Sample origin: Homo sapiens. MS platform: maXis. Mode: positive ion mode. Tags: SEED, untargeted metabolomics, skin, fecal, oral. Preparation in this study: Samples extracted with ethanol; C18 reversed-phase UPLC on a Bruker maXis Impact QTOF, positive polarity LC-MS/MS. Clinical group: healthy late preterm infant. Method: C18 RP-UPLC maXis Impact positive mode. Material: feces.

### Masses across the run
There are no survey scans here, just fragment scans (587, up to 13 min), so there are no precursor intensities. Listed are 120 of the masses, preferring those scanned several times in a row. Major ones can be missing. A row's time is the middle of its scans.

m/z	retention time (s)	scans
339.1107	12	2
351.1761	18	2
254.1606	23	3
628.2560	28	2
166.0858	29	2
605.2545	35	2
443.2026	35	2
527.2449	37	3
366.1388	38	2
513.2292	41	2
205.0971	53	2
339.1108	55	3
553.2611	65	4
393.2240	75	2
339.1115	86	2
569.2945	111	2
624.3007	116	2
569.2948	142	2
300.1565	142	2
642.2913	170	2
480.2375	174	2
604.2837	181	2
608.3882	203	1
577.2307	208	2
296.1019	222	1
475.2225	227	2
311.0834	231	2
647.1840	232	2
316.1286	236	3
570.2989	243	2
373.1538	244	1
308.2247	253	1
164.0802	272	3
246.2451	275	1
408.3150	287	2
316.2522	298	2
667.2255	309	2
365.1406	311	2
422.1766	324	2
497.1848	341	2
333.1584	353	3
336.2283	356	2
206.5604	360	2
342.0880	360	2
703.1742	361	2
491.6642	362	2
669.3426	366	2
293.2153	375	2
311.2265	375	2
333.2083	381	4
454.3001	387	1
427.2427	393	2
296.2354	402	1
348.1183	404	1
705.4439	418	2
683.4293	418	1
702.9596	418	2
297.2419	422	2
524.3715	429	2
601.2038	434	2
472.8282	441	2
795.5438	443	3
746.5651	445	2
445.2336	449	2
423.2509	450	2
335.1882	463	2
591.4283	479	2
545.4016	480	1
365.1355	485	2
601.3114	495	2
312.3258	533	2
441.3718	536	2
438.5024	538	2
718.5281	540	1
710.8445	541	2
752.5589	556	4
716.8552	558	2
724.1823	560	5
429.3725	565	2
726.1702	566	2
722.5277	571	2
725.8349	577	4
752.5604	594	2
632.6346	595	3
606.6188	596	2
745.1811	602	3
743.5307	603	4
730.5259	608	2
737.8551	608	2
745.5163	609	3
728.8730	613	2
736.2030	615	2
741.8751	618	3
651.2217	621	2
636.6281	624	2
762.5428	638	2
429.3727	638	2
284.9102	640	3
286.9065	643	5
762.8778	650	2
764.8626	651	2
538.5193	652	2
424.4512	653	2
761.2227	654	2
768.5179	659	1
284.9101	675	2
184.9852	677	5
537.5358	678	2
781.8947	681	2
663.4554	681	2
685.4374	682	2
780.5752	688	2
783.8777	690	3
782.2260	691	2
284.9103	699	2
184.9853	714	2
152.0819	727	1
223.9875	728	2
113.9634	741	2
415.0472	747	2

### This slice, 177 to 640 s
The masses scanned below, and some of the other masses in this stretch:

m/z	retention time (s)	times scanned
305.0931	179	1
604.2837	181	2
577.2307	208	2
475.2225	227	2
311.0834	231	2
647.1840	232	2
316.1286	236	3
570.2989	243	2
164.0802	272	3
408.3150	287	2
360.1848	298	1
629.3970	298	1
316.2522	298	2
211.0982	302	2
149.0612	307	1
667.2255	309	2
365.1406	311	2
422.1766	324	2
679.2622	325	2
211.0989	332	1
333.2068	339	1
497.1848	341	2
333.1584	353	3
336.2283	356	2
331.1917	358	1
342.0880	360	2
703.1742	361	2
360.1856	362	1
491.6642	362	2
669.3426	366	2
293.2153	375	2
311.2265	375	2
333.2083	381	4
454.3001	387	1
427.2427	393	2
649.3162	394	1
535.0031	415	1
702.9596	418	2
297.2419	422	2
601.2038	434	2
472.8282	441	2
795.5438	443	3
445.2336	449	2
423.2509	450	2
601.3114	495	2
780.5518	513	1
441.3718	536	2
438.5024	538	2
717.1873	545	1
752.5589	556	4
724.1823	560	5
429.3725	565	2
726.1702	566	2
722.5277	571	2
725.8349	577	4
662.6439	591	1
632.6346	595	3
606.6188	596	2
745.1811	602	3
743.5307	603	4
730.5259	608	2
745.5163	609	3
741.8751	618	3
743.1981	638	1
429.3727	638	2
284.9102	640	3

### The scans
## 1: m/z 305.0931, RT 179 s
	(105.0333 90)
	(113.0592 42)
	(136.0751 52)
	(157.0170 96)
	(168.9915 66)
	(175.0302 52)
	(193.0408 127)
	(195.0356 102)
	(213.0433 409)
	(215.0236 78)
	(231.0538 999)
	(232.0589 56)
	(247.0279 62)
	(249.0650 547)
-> Formula candidates: C15H14FN2O4+ 0.41.

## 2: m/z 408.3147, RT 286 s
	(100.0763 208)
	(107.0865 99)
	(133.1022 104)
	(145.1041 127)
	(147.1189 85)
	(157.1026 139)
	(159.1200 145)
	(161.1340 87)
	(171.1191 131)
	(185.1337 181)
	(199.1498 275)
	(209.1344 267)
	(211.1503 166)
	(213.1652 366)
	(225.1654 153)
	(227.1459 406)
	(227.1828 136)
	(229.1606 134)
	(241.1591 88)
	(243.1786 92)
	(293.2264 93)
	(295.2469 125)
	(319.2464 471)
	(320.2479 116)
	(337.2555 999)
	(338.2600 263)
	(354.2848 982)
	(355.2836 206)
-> Neutral losses: 3 H2O to 354.2848. By mass alone: 107.0865 C8H11+.

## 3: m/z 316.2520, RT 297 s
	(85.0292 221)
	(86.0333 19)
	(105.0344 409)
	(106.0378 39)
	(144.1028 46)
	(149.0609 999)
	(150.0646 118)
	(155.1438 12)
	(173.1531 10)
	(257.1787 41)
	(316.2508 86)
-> Ion formula probably C17H34NO4+.
Peaks: 316.2508 C17H34NO4+ (precursor); 149.0609 C9H9O2+; 144.1028 C7H14NO2+ (C10H20O2 lost); 105.0344 C7H5O+; 85.0292 C4H5O2+

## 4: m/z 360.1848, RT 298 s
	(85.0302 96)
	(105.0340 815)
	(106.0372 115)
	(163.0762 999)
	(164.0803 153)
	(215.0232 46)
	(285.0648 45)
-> [M+NH4]+ of C20H22O5; best candidate, uncertain: Di(propylene glycol) dibenzoate, CC(COCC(C)OC(=O)c1ccccc1)OC(=O)c1ccccc1. Class: Benzene and substituted derivatives.
Chance of each structure for C20H22O5 [M+NH4]+: Di(propylene glycol) dibenzoate, CC(COCC(C)OC(=O)c1ccccc1)OC(=O)c1ccccc1 0.63; 2-(2-benzoyloxypropoxy)propyl benzoate, CC(COC(=O)c1ccccc1)OCC(C)OC(=O)c1ccccc1 0.14; 2-(1-benzoyloxypropan-2-yloxy)propyl benzoate, CC(COC(=O)c1ccccc1)OC(C)COC(=O)c1ccccc1 0.06; 3-(3-benzoyloxypropoxy)propyl benzoate, O=C(OCCCOCCCOC(=O)c1ccccc1)c1ccccc1 0.04; something else 0.13
Peaks: 163.0762 C10H11O2+ (C10H15NO3 lost); 105.0340 C7H5O+; 85.0302 C4H5O2+

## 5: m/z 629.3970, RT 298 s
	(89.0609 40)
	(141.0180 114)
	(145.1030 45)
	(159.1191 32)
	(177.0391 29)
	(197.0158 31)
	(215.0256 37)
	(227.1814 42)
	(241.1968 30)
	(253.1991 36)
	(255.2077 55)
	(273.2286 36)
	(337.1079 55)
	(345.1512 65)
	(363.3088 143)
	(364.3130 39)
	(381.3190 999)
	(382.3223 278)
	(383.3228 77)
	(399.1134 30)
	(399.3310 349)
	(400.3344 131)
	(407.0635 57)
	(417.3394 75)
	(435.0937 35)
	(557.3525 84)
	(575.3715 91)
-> Ion formula probably C33H57O11+. This scan alone may not settle the call.

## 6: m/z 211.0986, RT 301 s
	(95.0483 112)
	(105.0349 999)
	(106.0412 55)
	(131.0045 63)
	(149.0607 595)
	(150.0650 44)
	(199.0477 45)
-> Likely 2-(2-Hydroxyethoxy)ethyl benzoate, O=C(OCCOCCO)c1ccccc1 (C11H14O4, [M+H]+). Class: Benzene and substituted derivatives.
Chance of each structure for C11H14O4 [M+H]+: 2-(2-Hydroxyethoxy)ethyl benzoate, O=C(OCCOCCO)c1ccccc1 0.75; something else 0.25
Peaks: 149.0607 C9H9O2+ (piece *CCOC(=O)c1ccccc1); 105.0349 C7H5O+ benzoyl; 95.0483 C6H7O+ (C5H8O3 lost)

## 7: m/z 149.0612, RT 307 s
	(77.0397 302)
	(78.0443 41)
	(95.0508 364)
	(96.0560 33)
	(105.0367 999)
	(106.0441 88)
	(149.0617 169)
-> Composition C9H9O2+; not identified further. This scan alone may not settle the call. Much of the strong signal is not assigned to this ion.

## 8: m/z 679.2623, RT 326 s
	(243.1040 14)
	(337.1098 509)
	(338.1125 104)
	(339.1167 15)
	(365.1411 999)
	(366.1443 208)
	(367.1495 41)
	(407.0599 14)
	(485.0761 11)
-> Formula candidates: C33H43O15+ 0.41.

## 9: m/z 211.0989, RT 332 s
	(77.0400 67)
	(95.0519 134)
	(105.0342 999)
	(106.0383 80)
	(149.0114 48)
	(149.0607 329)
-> Likely 2-(2-Hydroxyethoxy)ethyl benzoate, O=C(OCCOCCO)c1ccccc1 (C11H14O4, [M+H]+). Class: Benzene and substituted derivatives.
Chance of each structure for C11H14O4 [M+H]+: 2-(2-Hydroxyethoxy)ethyl benzoate, O=C(OCCOCCO)c1ccccc1 0.74; something else 0.26
Peaks: 149.0607 C9H9O2+ (piece *CCOC(=O)c1ccccc1); 105.0342 C7H5O+ benzoyl; 77.0400 C6H5+ phenyl

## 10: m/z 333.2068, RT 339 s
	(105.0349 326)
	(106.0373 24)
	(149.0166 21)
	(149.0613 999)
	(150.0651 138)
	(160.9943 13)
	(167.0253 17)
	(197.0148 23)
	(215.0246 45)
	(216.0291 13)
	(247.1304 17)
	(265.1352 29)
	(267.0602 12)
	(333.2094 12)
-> Ion formula probably C20H29O4+. This scan alone may not settle the call.
Peaks: 333.2094 C20H29O4+ (precursor); 149.0613 C9H9O2+ (C11H20O2 lost); 105.0349 C7H5O+

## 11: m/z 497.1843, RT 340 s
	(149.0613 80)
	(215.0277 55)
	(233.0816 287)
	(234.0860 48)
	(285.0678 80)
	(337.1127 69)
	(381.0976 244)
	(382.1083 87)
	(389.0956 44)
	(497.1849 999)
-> C25H30NaO9+; most likely C25H30O9 as [M+Na]+. No structure assigned. This scan alone may not settle the call.
Peaks: 497.1849 C25H30NaO9+ (precursor); 381.0976 C19H18NaO7+ (C6H12O2 lost); 149.0613 C9H9O2+

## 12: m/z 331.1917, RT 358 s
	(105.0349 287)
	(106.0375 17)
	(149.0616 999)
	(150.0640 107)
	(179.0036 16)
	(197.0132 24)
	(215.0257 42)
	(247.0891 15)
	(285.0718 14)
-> [M+Na]+ of C18H28O4; best candidate, uncertain: 2-(2-heptoxyethoxy)ethyl benzoate, CCCCCCCOCCOCCOC(=O)c1ccccc1.
Chance of each structure for C18H28O4 [M+Na]+: 2-(2-heptoxyethoxy)ethyl benzoate, CCCCCCCOCCOCCOC(=O)c1ccccc1 0.58; something else 0.42
Peaks: 149.0616 C9H9O2+ (C9H19NaO2 lost); 105.0349 C7H5O+

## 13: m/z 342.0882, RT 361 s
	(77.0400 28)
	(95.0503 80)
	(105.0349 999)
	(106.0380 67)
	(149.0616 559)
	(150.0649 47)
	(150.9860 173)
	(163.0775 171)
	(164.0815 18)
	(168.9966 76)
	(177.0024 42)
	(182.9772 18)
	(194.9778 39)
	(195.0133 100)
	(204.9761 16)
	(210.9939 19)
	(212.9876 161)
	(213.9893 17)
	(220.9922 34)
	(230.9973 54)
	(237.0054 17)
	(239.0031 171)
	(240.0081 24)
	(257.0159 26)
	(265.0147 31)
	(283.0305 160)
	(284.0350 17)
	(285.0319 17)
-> Formula candidates: C10H21N3O6PS+ 0.40; C11H21ClN3O5S+ 0.36.

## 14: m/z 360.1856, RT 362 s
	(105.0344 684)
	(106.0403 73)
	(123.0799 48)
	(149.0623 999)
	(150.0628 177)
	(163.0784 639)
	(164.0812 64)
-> Ion formula probably C20H26NO5+. This scan alone may not settle the call. Much of the strong signal is not assigned to this ion.

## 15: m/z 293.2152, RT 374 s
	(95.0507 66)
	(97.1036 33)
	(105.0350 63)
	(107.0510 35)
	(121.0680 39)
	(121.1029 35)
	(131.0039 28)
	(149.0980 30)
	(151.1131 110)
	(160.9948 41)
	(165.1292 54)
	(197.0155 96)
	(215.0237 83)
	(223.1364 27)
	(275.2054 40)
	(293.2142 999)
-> Composition C18H29O3+; not identified further. This scan alone may not settle the call.
Chance of each structure for C18H28O3 [M+H]+: FA 18:4+1O, CCC=CCC1C(=O)C=CC1CCCCCCCC(=O)O 0.05; 8-[5-[(E)-hex-1-enyl]furan-2-yl]octanoic acid, CCCCC=Cc1ccc(CCCCCCCC(=O)O)o1 0.04; something else 0.91
Peaks: 293.2142 C18H29O3+ (precursor); 165.1292 C11H17O+ (C7H12O2 lost); 151.1131 C10H15O+ (C8H14O2 lost); 149.0980 C10H13O+ (C8H16O2 lost); 121.1029 C9H13+ (C9H16O3 lost); 107.0510 C7H7O+ (C11H22O2 lost); 105.0350 C7H5O+ (C11H24O2 lost); 95.0507 C6H7O+ (C12H22O2 lost)

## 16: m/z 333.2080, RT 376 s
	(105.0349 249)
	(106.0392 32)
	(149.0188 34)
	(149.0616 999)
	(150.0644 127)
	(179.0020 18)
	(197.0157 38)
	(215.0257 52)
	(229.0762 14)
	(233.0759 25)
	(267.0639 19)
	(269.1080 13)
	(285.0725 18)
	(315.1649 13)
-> C18H30NaO4+; most likely C18H30O4 as [M+Na]+. No structure assigned. Another ion of the same compound would help confirm this.
Peaks: 149.0616 C9H9O2+; 105.0349 C7H5O+

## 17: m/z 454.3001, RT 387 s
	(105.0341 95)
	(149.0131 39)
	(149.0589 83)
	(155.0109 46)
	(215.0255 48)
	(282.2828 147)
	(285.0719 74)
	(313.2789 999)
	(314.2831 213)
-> Probably LPE 16:0, C21H44NO7P, as [M+H]+. Much of the strong signal is not assigned to this ion.

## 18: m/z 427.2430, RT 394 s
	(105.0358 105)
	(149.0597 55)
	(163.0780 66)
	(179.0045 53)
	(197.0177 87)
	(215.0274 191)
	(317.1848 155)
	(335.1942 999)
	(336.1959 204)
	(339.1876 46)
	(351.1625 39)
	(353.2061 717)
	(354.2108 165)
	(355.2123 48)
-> Formula candidates: C25H35N2O2S+ 0.29.

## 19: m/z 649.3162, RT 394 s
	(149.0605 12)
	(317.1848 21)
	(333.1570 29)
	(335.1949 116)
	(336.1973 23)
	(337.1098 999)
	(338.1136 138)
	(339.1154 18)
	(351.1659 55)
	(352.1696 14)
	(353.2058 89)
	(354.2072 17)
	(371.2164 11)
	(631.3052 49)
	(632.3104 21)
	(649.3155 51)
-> Formula candidates: C29H49N2O14+ 0.30; C36H45N2O9+ 0.08.

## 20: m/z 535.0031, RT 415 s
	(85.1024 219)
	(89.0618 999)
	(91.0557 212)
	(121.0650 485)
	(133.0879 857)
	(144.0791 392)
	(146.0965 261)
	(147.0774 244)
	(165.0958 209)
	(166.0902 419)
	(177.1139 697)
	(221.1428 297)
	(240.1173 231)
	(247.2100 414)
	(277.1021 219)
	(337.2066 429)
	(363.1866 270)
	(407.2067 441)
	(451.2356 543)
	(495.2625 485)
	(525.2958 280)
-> By mass alone: 89.0618 C4H9O2+, 85.1024 C6H13+.

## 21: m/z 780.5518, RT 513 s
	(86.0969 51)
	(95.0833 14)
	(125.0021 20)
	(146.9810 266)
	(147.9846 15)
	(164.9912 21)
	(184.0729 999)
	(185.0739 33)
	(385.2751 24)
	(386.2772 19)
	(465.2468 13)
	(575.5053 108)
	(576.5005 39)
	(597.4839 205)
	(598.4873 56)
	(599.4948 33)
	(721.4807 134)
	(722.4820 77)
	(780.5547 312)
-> Ion formula probably C42H80NNaO8P+.
Peaks: 780.5547 C42H80NNaO8P+ (precursor); 722.4820 C38H70NNaO8P+ (C4H10 lost); 721.4807 C39H71NaO8P+ (C3H9N lost); 146.9810 C2H5NaO4P+; 86.0969 C5H12N+

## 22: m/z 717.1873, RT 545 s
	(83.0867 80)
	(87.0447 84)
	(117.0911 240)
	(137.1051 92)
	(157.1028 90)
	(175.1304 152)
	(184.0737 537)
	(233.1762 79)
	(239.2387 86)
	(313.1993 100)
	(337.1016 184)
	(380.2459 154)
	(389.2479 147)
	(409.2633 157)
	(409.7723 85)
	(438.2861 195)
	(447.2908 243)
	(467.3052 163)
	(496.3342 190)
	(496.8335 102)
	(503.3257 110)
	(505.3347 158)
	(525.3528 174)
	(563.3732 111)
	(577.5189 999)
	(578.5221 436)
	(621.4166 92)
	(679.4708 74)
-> By mass alone: 87.0447 C4H7O2+, 83.0867 C6H11+.

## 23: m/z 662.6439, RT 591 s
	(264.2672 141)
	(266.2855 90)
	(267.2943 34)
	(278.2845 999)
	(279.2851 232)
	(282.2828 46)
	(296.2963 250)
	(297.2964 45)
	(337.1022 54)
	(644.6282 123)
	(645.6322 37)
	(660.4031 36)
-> A weak lead: Cer 43:2;O2, C43H83NO3, [M+H]+.
Peaks: 644.6282 C43H82NO2+ (H2O lost); 296.2963 C19H38NO+; 282.2828 C18H36NO+; 278.2845 C19H36N+; 266.2855 C18H36N+; 264.2672 C18H34N+

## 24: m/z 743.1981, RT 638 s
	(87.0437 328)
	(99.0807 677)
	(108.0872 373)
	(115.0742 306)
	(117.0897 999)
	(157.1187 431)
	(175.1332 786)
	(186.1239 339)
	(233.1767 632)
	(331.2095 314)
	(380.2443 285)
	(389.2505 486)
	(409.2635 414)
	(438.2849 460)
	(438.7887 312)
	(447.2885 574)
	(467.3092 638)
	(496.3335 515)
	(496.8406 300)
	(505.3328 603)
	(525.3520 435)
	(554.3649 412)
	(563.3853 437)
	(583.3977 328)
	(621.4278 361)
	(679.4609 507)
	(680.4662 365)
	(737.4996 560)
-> By mass alone: 87.0437 C4H7O2+.

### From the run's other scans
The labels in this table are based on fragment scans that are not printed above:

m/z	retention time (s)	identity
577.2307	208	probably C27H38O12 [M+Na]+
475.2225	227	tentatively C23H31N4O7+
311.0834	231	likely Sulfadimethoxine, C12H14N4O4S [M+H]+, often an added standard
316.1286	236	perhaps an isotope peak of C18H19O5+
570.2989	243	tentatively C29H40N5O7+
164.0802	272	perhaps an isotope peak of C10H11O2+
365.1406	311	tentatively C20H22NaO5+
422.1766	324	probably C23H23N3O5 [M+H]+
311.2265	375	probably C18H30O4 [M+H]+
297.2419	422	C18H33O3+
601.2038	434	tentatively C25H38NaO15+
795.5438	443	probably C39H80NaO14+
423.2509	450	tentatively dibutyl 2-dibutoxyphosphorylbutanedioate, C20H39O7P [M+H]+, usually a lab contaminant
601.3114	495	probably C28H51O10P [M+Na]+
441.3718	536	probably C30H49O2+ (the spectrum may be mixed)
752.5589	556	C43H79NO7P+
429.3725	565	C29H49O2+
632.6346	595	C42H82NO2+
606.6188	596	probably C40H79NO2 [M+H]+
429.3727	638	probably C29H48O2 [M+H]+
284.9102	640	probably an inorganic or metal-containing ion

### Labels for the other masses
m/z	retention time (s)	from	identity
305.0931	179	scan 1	unknown
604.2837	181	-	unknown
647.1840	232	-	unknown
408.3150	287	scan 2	unknown
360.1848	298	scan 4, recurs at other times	tentatively Di(propylene glycol) dibenzoate, C20H22O5 [M+NH4]+, usually a lab contaminant (perhaps background, or a peak's tail)
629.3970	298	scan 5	tentatively C33H57O11+
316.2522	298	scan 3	tentatively C17H34NO4+
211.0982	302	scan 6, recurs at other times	likely 2-(2-Hydroxyethoxy)ethyl benzoate, C11H14O4 [M+H]+, usually a lab contaminant (perhaps background, or a peak's tail)
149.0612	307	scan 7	probably C9H9O2+ (the spectrum may be mixed)
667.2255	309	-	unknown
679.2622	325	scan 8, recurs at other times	unknown (perhaps background, or a peak's tail)
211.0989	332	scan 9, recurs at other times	likely 2-(2-Hydroxyethoxy)ethyl benzoate, C11H14O4 [M+H]+, usually a lab contaminant (perhaps background, or a peak's tail)
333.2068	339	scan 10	tentatively C20H29O4+
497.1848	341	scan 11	probably C25H30O9 [M+Na]+
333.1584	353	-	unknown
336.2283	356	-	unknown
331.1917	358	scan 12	tentatively 2-(2-heptoxyethoxy)ethyl benzoate, C18H28O4 [M+Na]+, usually a lab contaminant
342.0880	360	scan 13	unknown
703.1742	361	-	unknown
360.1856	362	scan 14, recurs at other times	tentatively C20H26NO5+ (the spectrum may be mixed) (perhaps background, or a peak's tail)
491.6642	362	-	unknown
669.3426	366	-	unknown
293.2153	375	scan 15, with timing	probably [M+H-H2O]+ of the molecule that gives 311.2265 (C18H30O4)
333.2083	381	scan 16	probably C18H30O4 [M+Na]+
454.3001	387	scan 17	likely LPE 16:0, C21H44NO7P [M+H]+ (the spectrum may be mixed)
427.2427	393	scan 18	unknown
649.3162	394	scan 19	unknown
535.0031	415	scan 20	unknown
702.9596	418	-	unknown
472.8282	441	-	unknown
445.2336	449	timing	probably [M+Na]+ of the molecule that gives 423.2509 (tentatively dibutyl 2-dibutoxyphosphorylbutanedioate), usually a lab contaminant
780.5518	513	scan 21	tentatively C42H80NNaO8P+
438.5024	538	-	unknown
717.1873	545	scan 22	unknown
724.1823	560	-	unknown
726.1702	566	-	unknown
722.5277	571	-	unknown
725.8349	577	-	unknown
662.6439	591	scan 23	tentatively Cer 43:2;O2, C43H83NO3 [M+H]+
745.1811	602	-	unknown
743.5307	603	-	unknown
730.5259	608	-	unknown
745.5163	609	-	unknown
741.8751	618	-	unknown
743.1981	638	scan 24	unknown

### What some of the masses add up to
- At 375 s, 2 masses probably come from one molecule, C18H30O4: 311.2265 [M+H]+ and 293.2153 [M+H-H2O]+.
- At 450 s, 2 masses probably come from one molecule, tentatively dibutyl 2-dibutoxyphosphorylbutanedioate (C20H39O7P), usually a lab contaminant: 423.2509 [M+H]+ and 445.2336 [M+Na]+.